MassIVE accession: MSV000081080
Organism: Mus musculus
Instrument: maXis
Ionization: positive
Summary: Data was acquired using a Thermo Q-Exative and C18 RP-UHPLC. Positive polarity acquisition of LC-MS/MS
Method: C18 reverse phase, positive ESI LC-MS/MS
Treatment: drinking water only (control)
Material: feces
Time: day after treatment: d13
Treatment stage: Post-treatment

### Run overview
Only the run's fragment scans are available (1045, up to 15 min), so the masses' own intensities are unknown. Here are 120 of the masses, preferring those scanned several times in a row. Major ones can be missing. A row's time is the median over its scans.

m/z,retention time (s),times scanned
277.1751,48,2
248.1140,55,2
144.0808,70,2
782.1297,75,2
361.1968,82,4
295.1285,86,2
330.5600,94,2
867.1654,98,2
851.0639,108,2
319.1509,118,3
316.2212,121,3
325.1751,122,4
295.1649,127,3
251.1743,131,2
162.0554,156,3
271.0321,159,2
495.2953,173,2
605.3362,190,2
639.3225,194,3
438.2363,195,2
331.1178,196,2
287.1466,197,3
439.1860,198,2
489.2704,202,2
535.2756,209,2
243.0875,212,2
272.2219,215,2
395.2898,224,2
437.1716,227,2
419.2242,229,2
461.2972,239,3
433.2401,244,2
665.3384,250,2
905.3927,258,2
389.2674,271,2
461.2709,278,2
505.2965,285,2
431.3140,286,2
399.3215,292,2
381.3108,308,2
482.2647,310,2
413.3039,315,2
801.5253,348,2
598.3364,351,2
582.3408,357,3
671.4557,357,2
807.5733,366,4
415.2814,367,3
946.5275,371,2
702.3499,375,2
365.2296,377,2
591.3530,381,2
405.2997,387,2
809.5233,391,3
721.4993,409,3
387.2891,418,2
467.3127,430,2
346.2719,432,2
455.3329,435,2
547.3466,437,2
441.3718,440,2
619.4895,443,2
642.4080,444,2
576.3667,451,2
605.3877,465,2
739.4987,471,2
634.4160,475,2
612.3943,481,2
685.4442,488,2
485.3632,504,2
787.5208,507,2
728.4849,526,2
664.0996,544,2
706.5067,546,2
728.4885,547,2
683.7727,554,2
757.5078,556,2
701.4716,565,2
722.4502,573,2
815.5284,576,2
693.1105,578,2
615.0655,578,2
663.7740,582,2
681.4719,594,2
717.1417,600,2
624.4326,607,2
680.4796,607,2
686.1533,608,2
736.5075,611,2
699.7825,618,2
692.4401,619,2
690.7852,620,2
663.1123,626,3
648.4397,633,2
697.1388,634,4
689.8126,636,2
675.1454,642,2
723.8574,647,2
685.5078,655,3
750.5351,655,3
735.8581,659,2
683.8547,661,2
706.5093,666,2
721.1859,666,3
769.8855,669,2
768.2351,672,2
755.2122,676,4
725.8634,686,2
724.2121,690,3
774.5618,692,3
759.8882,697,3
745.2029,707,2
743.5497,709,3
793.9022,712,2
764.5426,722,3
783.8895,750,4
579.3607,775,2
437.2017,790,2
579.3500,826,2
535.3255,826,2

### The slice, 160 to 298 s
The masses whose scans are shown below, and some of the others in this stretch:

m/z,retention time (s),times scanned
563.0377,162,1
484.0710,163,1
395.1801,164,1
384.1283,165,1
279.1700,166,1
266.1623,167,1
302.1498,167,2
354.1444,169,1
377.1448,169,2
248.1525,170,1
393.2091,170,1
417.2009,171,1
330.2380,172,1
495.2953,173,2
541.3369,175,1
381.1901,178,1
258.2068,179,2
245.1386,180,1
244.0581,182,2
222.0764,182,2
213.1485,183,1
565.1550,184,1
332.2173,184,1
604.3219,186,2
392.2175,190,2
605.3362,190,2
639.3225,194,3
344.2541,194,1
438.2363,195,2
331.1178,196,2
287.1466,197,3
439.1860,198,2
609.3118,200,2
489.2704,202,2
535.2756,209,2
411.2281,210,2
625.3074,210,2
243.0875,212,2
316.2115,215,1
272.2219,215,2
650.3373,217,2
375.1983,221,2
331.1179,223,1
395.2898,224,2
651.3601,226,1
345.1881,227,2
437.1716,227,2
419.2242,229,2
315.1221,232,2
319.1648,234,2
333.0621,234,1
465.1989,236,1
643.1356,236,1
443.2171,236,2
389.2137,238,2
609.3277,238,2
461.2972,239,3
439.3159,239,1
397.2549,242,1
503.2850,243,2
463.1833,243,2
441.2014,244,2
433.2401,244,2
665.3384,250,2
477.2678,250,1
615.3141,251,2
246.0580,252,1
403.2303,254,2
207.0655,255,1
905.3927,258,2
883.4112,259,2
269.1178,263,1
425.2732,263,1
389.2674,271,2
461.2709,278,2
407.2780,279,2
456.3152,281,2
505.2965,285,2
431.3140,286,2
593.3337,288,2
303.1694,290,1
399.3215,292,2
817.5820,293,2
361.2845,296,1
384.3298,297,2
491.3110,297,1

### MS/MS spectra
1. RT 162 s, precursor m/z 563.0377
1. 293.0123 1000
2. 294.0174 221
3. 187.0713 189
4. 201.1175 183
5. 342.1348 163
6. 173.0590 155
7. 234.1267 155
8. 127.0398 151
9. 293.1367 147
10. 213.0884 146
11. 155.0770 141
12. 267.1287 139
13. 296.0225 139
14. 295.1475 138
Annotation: By mass alone: 127.0398 C6H7O3+.

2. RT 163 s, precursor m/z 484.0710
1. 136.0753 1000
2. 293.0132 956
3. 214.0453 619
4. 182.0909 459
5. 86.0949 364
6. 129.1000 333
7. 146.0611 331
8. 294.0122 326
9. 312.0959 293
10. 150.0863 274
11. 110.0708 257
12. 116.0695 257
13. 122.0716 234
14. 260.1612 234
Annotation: By mass alone: 110.0708 C5H8N3+.

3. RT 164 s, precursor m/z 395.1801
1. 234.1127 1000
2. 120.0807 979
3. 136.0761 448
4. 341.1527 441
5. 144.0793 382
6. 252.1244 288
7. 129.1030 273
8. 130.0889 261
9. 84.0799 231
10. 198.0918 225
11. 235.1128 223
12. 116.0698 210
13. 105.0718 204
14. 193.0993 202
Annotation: By mass alone: 136.0761 C8H10NO+, 129.1030 C6H13N2O+, 120.0807 C8H10N+, 116.0698 C5H10NO2+, 84.0799 C5H10N+.

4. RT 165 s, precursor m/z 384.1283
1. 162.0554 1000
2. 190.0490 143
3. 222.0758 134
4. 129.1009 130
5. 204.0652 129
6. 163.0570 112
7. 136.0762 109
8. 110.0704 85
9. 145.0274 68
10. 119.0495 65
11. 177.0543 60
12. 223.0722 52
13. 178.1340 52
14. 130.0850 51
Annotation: Tentative composition C17H22NO9+. Confidence 0.52.
Peak assignments:
222.0758 C11H12NO4+
204.0652 C11H10NO3+
190.0490 C10H8NO3+
177.0543 C10H9O3+
162.0554 C9H8NO2+
145.0274 C9H5O2+
136.0762 C8H10NO+
119.0495 C8H7O+

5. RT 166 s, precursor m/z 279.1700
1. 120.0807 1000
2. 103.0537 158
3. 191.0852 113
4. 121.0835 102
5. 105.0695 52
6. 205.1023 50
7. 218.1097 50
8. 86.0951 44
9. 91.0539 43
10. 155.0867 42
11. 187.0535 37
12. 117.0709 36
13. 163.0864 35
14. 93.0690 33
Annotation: Tentatively Phenylalanylisoleucine, CCC(C)C(NC(=O)C(N)Cc1ccccc1)C(=O)O or a related isomer (C15H22N2O3, [M+H]+). Confidence 0.67. Likely class: Carboxylic acids and derivatives.
Peak assignments:
120.0807 C8H10N+
105.0695 C8H9+
103.0537 C8H7+
91.0539 C7H7+

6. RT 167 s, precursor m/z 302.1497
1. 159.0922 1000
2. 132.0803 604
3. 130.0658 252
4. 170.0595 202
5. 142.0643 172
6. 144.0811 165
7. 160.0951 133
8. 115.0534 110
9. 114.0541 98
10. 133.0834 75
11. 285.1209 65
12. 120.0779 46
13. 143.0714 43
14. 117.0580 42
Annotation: Likely trp-pro, NC(Cc1c[nH]c2ccccc12)C(=O)N1CCCC1C(=O)O or a close isomer (C16H19N3O3, [M+H]+). Confidence 0.82. Likely class: Carboxylic acids and derivatives.
Peak assignments:
170.0595 C11H8NO+
159.0922 C10H11N2+
144.0811 C10H10N+
142.0643 C10H8N+
132.0803 C9H10N+
130.0658 C9H8N+
115.0534 C9H7+
114.0541 C5H8NO2+

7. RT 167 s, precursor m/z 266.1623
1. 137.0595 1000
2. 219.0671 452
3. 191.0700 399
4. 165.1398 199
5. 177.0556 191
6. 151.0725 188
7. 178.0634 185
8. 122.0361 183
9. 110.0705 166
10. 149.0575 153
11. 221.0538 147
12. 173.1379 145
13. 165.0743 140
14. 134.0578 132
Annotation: By mass alone: 110.0705 C5H8N3+.

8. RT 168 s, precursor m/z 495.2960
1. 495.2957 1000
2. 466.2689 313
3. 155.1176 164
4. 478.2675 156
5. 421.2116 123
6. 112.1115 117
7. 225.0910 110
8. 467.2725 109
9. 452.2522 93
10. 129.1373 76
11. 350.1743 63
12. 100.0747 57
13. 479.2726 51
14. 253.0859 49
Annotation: Likely formula C28H38N4O4 ([M+H]+, ion C28H39N4O4+). Confidence 0.75. Likely class: Macrolactams.
Ranked candidates for C28H38N4O4 [M+H]+:
O=C1CC2NCCCNCCCCN(CCCN1)C(=O)CCc1ccc(O)c(c1)Oc1ccc2cc1 (in silico) 17%
not listed 83%
Peak assignments:
495.2957 C28H39N4O4+ precursor
478.2675 C28H36N3O4+ (loss of NH3)
466.2689 C27H36N3O4+ (loss of CH3N)
452.2522 C26H34N3O4+ (loss of C2H5N)
421.2116 C25H29N2O4+ (loss of C3H10N2)
350.1743 C22H24NO3+
253.0859 C16H13O3+
225.0910 C15H13O2+
155.1176 C8H15N2O+
112.1115 C7H14N+
100.0747 C5H10NO+

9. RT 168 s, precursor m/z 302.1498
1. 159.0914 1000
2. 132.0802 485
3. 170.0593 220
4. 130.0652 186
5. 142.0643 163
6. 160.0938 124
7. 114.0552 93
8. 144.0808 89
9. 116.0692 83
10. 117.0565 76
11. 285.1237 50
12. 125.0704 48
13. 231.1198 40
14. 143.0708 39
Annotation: Likely trp-pro, NC(Cc1c[nH]c2ccccc12)C(=O)N1CCCC1C(=O)O or a close isomer (C16H19N3O3, [M+H]+). Confidence 0.83. Likely class: Carboxylic acids and derivatives.
Peak assignments:
285.1237 C16H17N2O3+ (loss of NH3)
170.0593 C11H8NO+
159.0914 C10H11N2+
144.0808 C10H10N+
142.0643 C10H8N+
132.0802 C9H10N+
130.0652 C9H8N+
125.0704 C6H9N2O+
114.0552 C5H8NO2+

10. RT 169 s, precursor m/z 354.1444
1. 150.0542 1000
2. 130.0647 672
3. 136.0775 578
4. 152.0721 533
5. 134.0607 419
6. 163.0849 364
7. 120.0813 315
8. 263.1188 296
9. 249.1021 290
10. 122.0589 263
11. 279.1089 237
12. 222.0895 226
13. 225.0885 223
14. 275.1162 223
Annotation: Tentative composition C19H20N3O4+. Confidence 0.53.
Ranked candidates for C19H19N3O4 [M+H]+:
Cc1ncc(CO)c(C2NC(C(=O)O)Cc3c2[nH]c2ccccc32)c1O 50%
not listed 50%
Peak assignments:
275.1162 C18H15N2O+ (loss of CH5NO3)
263.1188 C17H15N2O+ (loss of C2H5NO3)
249.1021 C16H13N2O+
225.0885 C13H11N3O+•
222.0895 C12H14O4+•
150.0542 C8H8NO2+
134.0607 C8H8NO+
130.0647 C9H8N+
120.0813 C8H10N+

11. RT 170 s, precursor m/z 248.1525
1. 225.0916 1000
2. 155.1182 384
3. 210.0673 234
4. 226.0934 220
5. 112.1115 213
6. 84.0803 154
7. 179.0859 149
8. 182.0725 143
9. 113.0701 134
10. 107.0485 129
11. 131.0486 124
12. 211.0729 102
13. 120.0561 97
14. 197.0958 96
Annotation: By mass alone: 155.1182 C8H15N2O+, 113.0701 C5H9N2O+, 112.1115 C7H14N+, 84.0803 C5H10N+.

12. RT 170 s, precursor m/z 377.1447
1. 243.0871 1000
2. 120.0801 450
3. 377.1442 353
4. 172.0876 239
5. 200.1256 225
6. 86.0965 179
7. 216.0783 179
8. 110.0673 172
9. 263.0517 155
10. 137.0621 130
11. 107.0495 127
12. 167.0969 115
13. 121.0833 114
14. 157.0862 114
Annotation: Tentatively Riboflavin, Cc1cc2nc3c(=O)[nH]c(=O)nc-3n(CC(O)C(O)C(O)CO)c2cc1C (C17H20N4O6, [M+H]+). Confidence 0.58. Likely class: Pteridines and derivatives.
Ranked candidates for C17H20N4O6 [M+H]+:
Riboflavin, Cc1cc2nc3c(=O)[nH]c(=O)nc-3n(CC(O)C(O)C(O)CO)c2cc1C 58%
Cc1ccc2c(nc3c(=O)[nH]c(=O)nc-3n2CC(O)C(O)C(O)CO)c1C 14%
not listed 28%
Peak assignments:
377.1442 C17H21N4O6+ precursor
216.0783 C13H12O3+•
172.0876 C10H10N3+
157.0862 C8H13O3+
120.0801 C8H10N+
107.0495 C7H7O+
86.0965 C5H12N+

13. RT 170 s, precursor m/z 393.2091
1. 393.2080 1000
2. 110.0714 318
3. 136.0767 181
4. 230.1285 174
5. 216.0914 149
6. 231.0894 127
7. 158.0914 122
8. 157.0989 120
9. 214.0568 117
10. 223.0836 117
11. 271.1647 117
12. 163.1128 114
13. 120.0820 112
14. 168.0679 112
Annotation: By mass alone: 158.0914 C6H12N3O2+.

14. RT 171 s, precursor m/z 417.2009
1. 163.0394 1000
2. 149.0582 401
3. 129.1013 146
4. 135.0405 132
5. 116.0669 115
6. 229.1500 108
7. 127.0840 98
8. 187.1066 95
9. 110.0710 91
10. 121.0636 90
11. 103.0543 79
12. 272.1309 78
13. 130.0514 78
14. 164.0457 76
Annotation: Tentative composition C22H29N2O6+. A better scan would help confirm this. Confidence 0.78.
Peak assignments:
187.1066 C8H15N2O3+
163.0394 C9H7O3+
135.0405 C3H7N2O4+
129.1013 C6H13N2O+
103.0543 C8H7+

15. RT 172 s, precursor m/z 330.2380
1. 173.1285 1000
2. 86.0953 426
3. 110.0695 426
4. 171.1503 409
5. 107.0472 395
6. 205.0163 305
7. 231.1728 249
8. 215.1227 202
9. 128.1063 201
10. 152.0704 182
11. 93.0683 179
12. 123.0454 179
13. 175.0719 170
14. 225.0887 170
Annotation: Ion formula C16H32N3O4+; adduct and structure open. A better scan would help confirm this.

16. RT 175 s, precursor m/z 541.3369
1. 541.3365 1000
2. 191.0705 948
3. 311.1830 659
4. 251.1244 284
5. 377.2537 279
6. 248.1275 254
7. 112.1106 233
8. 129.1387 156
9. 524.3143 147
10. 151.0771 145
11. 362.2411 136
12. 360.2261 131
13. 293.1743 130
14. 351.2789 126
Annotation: Likely formula C30H44N4O5 ([M+H]+, ion C30H45N4O5+). Confidence 0.75.
Peak assignments:
541.3365 C30H45N4O5+ precursor
524.3143 C30H42N3O5+ (loss of NH3)
377.2537 C20H33N4O3+
360.2261 C20H30N3O3+
351.2789 C24H35N2+
311.1830 C15H25N3O4+•
248.1275 C14H18NO3+
191.0705 C11H11O3+
129.1387 C7H17N2+

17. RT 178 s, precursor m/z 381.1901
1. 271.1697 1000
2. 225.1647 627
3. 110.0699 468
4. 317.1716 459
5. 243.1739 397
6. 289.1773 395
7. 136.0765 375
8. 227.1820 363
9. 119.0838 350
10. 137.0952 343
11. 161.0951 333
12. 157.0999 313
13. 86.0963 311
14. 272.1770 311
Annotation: By mass alone: 136.0765 C8H10NO+, 86.0963 C5H12N+.

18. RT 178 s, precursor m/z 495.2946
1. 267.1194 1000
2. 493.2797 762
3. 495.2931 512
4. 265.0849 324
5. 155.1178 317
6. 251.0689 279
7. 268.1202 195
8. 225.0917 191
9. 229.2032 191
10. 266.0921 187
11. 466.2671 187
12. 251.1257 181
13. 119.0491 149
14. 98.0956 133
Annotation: Tentative composition C28H39N4O4+. A better scan would help confirm this. Confidence 0.64.
Peak assignments:
495.2931 C28H39N4O4+ precursor
466.2671 C27H36N3O4+ (loss of CH3N)
266.0921 C15H12N3O2+
265.0849 C17H13O3+
251.1257 C12H17N3O3+•
225.0917 C15H13O2+
155.1178 C8H15N2O+
119.0491 C8H7O+
98.0956 C6H12N+

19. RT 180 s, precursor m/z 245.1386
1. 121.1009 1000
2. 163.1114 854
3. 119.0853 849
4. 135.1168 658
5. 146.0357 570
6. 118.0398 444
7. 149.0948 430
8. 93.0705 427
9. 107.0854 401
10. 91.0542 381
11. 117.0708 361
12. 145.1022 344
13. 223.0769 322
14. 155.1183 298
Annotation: Tentative composition C12H21O5+.

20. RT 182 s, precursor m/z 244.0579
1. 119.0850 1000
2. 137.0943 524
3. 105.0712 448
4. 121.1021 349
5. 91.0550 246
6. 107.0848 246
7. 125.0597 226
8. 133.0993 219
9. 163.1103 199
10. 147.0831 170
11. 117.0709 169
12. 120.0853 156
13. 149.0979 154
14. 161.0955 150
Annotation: Tentative composition C11H11NNaO4+. Much of the strong signal is not assigned to this ion.

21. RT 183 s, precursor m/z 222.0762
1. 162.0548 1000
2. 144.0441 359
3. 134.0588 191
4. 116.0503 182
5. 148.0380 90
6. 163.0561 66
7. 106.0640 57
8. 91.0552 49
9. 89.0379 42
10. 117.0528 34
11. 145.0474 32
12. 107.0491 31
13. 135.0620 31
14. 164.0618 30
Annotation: Likely formula C11H11NO4 ([M+H]+, ion C11H12NO4+). A better scan would help confirm this. Confidence 0.92.
Ranked candidates for C11H11NO4 [M+H]+:
Methyl 5-hydroxyoxindole-3-acetate, COC(=O)CC1C(=O)Nc2ccc(O)cc21 10%
3,5-dihydroxy-3-(2-oxopropyl)-1H-indol-2-one, CC(=O)CC1(O)C(=O)Nc2ccc(O)cc21 4%
not listed 86%
Peak assignments:
162.0548 C9H8NO2+ (loss of C2H4O2)
144.0441 C9H6NO+ (loss of C2H6O3)
116.0503 C8H6N+
89.0379 C7H5+

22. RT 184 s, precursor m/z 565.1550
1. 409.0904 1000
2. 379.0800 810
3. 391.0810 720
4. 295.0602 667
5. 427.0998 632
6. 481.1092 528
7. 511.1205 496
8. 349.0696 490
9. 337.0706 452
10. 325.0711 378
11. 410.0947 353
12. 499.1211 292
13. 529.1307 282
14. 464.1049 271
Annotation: Ion formula C26H29O14+; adduct and structure open.

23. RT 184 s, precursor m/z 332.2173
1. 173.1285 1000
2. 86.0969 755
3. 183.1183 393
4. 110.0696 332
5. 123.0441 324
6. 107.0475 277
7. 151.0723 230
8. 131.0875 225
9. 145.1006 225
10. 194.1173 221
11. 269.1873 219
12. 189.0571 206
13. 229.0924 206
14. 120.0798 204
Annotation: Tentative composition C15H30N3O5+. A better scan would help confirm this.

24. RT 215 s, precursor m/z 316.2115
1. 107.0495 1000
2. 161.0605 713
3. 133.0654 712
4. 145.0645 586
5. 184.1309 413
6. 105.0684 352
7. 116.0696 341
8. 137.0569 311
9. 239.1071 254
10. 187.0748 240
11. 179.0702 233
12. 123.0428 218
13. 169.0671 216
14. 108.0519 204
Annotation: By mass alone: 116.0696 C5H10NO2+, 107.0495 C7H7O+.

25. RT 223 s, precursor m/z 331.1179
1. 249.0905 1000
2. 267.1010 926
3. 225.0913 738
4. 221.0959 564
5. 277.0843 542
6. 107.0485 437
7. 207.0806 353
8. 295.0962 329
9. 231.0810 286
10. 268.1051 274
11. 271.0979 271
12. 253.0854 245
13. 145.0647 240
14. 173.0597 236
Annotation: Likely formula C18H18O6 ([M+H]+, ion C18H19O6+). Confidence 0.98.
Peak assignments:
295.0962 C18H15O4+ (loss of 2 H2O)
277.0843 C18H13O3+ (loss of 3 H2O)
267.1010 C17H15O3+ (loss of CH2O2 + H2O)
253.0854 C16H13O3+ (loss of C2H6O3)
249.0905 C17H13O2+
231.0810 C17H11O+
225.0913 C15H13O2+
221.0959 C16H13O+
207.0806 C15H11O+
173.0597 C11H9O2+
145.0647 C10H9O+
107.0485 C7H7O+

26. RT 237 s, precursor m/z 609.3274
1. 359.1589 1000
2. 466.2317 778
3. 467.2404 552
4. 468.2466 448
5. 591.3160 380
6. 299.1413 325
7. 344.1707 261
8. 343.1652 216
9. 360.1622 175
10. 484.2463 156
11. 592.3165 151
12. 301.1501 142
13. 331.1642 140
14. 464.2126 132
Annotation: Likely formula C33H44N4O7 ([M+H]+, ion C33H45N4O7+). Confidence 0.96. Likely class: Tetrapyrroles and derivatives.
Peak assignments:
591.3160 C33H43N4O6+ (loss of H2O)
468.2466 C26H34N3O5+
467.2404 C28H35O6+
466.2317 C26H32N3O5+
359.1589 C19H23N2O5+
344.1707 C16H26NO7+
343.1652 C19H23N2O4+
331.1642 C18H23N2O4+
301.1501 C12H21N4O5+

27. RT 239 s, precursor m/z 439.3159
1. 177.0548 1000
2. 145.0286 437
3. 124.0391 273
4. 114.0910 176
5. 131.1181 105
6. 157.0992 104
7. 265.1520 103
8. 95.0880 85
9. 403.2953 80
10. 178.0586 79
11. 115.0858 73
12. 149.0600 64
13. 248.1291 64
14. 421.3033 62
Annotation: By mass alone: 131.1181 C6H15N2O+, 115.0858 C5H11N2O+.

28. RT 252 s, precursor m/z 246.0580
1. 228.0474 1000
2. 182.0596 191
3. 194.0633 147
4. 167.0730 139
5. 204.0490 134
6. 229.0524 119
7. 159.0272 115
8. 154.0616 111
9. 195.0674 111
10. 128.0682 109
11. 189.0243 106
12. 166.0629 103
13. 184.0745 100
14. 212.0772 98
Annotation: Likely formula C13H11NO2S ([M+H]+, ion C13H12NO2S+). Confidence 0.79.
Ranked candidates for C13H11NO2S [M+H]+:
2-(2-sulfanylanilino)benzoic acid, O=C(O)c1ccccc1Nc1ccccc1S 16%
2-(3-sulfanylanilino)benzoic acid, O=C(O)c1ccccc1Nc1cccc(S)c1 7%
2-(2-aminophenyl)sulfanylbenzoic acid, Nc1ccccc1Sc1ccccc1C(=O)O 5%
not listed 72%
Peak assignments:
228.0474 C13H10NOS+ (loss of H2O)
195.0674 C13H9NO+•
189.0243 C10H7NOS+•
182.0596 C12H8NO+ (loss of CH4OS)
167.0730 C12H9N+•

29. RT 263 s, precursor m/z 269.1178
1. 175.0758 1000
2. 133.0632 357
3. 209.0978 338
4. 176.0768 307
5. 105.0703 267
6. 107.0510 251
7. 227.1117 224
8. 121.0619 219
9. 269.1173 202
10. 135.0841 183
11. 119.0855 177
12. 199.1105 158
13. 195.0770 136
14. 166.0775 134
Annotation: Tentative composition C17H17O3+. Much of the strong signal is not assigned to this ion.

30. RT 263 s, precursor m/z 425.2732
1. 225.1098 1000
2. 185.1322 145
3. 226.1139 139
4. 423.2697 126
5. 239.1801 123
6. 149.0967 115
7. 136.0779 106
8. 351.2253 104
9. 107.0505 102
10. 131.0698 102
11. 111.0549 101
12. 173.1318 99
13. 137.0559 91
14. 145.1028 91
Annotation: By mass alone: 173.1318 C13H17+, 149.0967 C10H13O+, 111.0549 C5H7N2O+.

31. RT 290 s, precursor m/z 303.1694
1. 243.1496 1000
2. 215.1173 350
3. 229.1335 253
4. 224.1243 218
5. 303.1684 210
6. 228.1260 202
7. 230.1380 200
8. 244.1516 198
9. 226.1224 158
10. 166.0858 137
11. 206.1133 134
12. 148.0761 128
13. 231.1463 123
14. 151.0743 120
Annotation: Likely formula C17H22N2O3 ([M+H]+, ion C17H23N2O3+). Confidence 0.93.
Ranked candidates for C17H22N2O3 [M+H]+:
CCC1=C(C)C(=O)NC1=Cc1[nH]c(C)c(CCC(=O)O)c1C 15%
CCC1=C(CC)C(=Cc2[nH]cc(CCC(=O)O)c2C)NC1=O 5%
CCC1=C(C)C(=O)NC1=Cc1cc(C)c(CCCC(=O)O)[nH]1 3%
not listed 77%
Peak assignments:
303.1684 C17H23N2O3+ precursor
243.1496 C15H19N2O+ (loss of C2H4O2)
229.1335 C14H17N2O+ (loss of C3H6O2)
228.1260 C14H16N2O+•
226.1224 C15H16NO+ (loss of C2H7NO2)
215.1173 C13H15N2O+ (loss of C4H8O2)
166.0858 C9H12NO2+
151.0743 C9H11O2+
148.0761 C9H10NO+

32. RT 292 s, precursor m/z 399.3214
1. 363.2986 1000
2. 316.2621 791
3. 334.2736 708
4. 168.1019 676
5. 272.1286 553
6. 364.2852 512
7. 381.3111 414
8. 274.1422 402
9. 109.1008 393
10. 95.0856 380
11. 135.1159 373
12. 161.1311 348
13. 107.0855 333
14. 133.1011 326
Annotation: Likely formula C22H42N2O4 ([M+H]+, ion C22H43N2O4+). Confidence 0.72.
Peak assignments:
381.3111 C22H41N2O3+ (loss of H2O)
364.2852 C22H38NO3+ (loss of H2O + NH3)
363.2986 C22H39N2O2+ (loss of 2 H2O)
334.2736 C21H36NO2+
316.2621 C21H34NO+
168.1019 C9H14NO2+
135.1159 C10H15+
133.1011 C10H13+
109.1008 C8H13+
107.0855 C8H11+
95.0856 C7H11+

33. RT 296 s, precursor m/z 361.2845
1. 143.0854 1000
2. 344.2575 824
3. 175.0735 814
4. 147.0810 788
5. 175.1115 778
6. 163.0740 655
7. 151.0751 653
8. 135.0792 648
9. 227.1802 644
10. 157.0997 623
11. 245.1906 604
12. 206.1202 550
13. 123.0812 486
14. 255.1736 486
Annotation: Ion formula C22H37N2O2+; adduct and structure open. Confidence 0.96.
Peak assignments:
344.2575 C22H34NO2+ (loss of NH3)
245.1906 C17H25O+
227.1802 C17H23+
175.1115 C12H15O+
151.0751 C9H11O2+
147.0810 C10H11O+
143.0854 C11H11+
123.0812 C8H11O+

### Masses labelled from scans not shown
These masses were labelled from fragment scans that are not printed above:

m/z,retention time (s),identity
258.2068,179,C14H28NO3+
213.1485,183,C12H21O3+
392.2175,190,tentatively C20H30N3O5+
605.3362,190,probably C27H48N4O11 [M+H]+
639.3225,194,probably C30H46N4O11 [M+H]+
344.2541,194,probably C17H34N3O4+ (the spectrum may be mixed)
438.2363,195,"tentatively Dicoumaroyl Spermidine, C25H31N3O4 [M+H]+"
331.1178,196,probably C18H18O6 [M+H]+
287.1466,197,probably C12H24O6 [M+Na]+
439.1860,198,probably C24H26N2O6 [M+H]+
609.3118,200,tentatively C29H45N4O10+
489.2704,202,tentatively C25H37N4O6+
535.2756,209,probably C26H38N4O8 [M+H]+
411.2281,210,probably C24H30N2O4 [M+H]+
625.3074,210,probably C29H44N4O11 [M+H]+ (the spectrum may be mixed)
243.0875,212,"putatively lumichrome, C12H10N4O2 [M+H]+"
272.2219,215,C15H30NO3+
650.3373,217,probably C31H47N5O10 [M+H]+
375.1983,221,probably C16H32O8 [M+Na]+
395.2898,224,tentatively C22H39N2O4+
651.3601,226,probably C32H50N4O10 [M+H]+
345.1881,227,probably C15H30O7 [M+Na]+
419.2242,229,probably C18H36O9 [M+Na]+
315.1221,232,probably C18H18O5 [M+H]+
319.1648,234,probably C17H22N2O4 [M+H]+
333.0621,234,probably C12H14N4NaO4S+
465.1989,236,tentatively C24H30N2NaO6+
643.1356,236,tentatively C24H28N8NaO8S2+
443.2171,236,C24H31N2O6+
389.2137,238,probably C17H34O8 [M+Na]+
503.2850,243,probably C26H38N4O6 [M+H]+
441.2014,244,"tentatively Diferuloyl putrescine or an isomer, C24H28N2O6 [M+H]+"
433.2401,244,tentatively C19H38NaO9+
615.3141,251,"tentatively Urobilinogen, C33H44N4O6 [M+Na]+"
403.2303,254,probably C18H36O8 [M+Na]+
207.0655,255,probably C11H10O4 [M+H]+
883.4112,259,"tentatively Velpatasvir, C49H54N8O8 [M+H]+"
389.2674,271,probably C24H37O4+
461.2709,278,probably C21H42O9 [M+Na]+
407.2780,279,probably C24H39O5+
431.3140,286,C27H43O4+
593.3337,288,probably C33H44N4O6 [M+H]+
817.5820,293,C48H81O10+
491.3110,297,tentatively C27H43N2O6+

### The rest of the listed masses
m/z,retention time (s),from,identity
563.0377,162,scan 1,unassigned
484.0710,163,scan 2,unassigned
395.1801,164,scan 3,unassigned
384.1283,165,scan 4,tentatively C17H22NO9+
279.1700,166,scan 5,"tentatively Phenylalanylisoleucine or an isomer, C15H22N2O3 [M+H]+"
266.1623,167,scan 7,unassigned
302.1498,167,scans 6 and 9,"likely trp-pro or an isomer, C16H19N3O3 [M+H]+"
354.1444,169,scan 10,tentatively C19H20N3O4+
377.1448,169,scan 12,"tentatively Riboflavin, C17H20N4O6 [M+H]+"
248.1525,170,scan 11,unassigned
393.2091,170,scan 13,unassigned
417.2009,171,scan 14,tentatively C22H29N2O6+
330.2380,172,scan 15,probably C16H32N3O4+
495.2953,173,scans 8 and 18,probably C28H38N4O4 [M+H]+
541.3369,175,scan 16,probably C30H44N4O5 [M+H]+
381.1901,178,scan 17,unassigned
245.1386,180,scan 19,tentatively C12H21O5+
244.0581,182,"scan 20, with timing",probably [M+Na]+ of the molecule that gives 222.0764 (C11H11NO4)
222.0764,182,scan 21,probably C11H11NO4 [M+H]+
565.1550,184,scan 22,probably C26H29O14+
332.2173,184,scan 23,tentatively C15H30N3O5+
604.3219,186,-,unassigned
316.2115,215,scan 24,unassigned
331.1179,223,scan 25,probably C18H18O6 [M+H]+
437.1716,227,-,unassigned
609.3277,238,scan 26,probably C33H44N4O7 [M+H]+
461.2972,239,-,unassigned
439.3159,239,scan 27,unassigned
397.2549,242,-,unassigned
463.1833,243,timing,probably [M+Na]+ of the molecule that gives 441.2014 (tentatively Diferuloyl putrescine or an isomer)
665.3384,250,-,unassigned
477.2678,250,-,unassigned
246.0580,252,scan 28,probably C13H11NO2S [M+H]+
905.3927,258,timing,probably [M+Na]+ of the molecule that gives 883.4112 (tentatively Velpatasvir)
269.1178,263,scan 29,tentatively C17H17O3+ (the spectrum may be mixed)
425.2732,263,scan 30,unassigned
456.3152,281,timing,probably [M+NH4]+ of the molecule that gives 461.2709 (C21H42O9)
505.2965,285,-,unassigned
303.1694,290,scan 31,probably C17H22N2O3 [M+H]+
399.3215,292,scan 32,probably C22H42N2O4 [M+H]+
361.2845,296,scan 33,C22H37N2O2+
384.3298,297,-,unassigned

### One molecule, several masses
- At 182 s, 2 masses probably come from one molecule, C11H11NO4: 222.0764 [M+H]+ and 244.0581 [M+Na]+.
- At 244 s, 2 masses probably come from one molecule, tentatively Diferuloyl putrescine or an isomer (C24H28N2O6): 441.2014 [M+H]+ and 463.1833 [M+Na]+.
- At 259 s, 2 masses probably come from one molecule, tentatively Velpatasvir (C49H54N8O8): 883.4112 [M+H]+ and 905.3927 [M+Na]+.
- At 278 s, 2 masses probably come from one molecule, C21H42O9: 461.2709 [M+Na]+ and 456.3152 [M+NH4]+.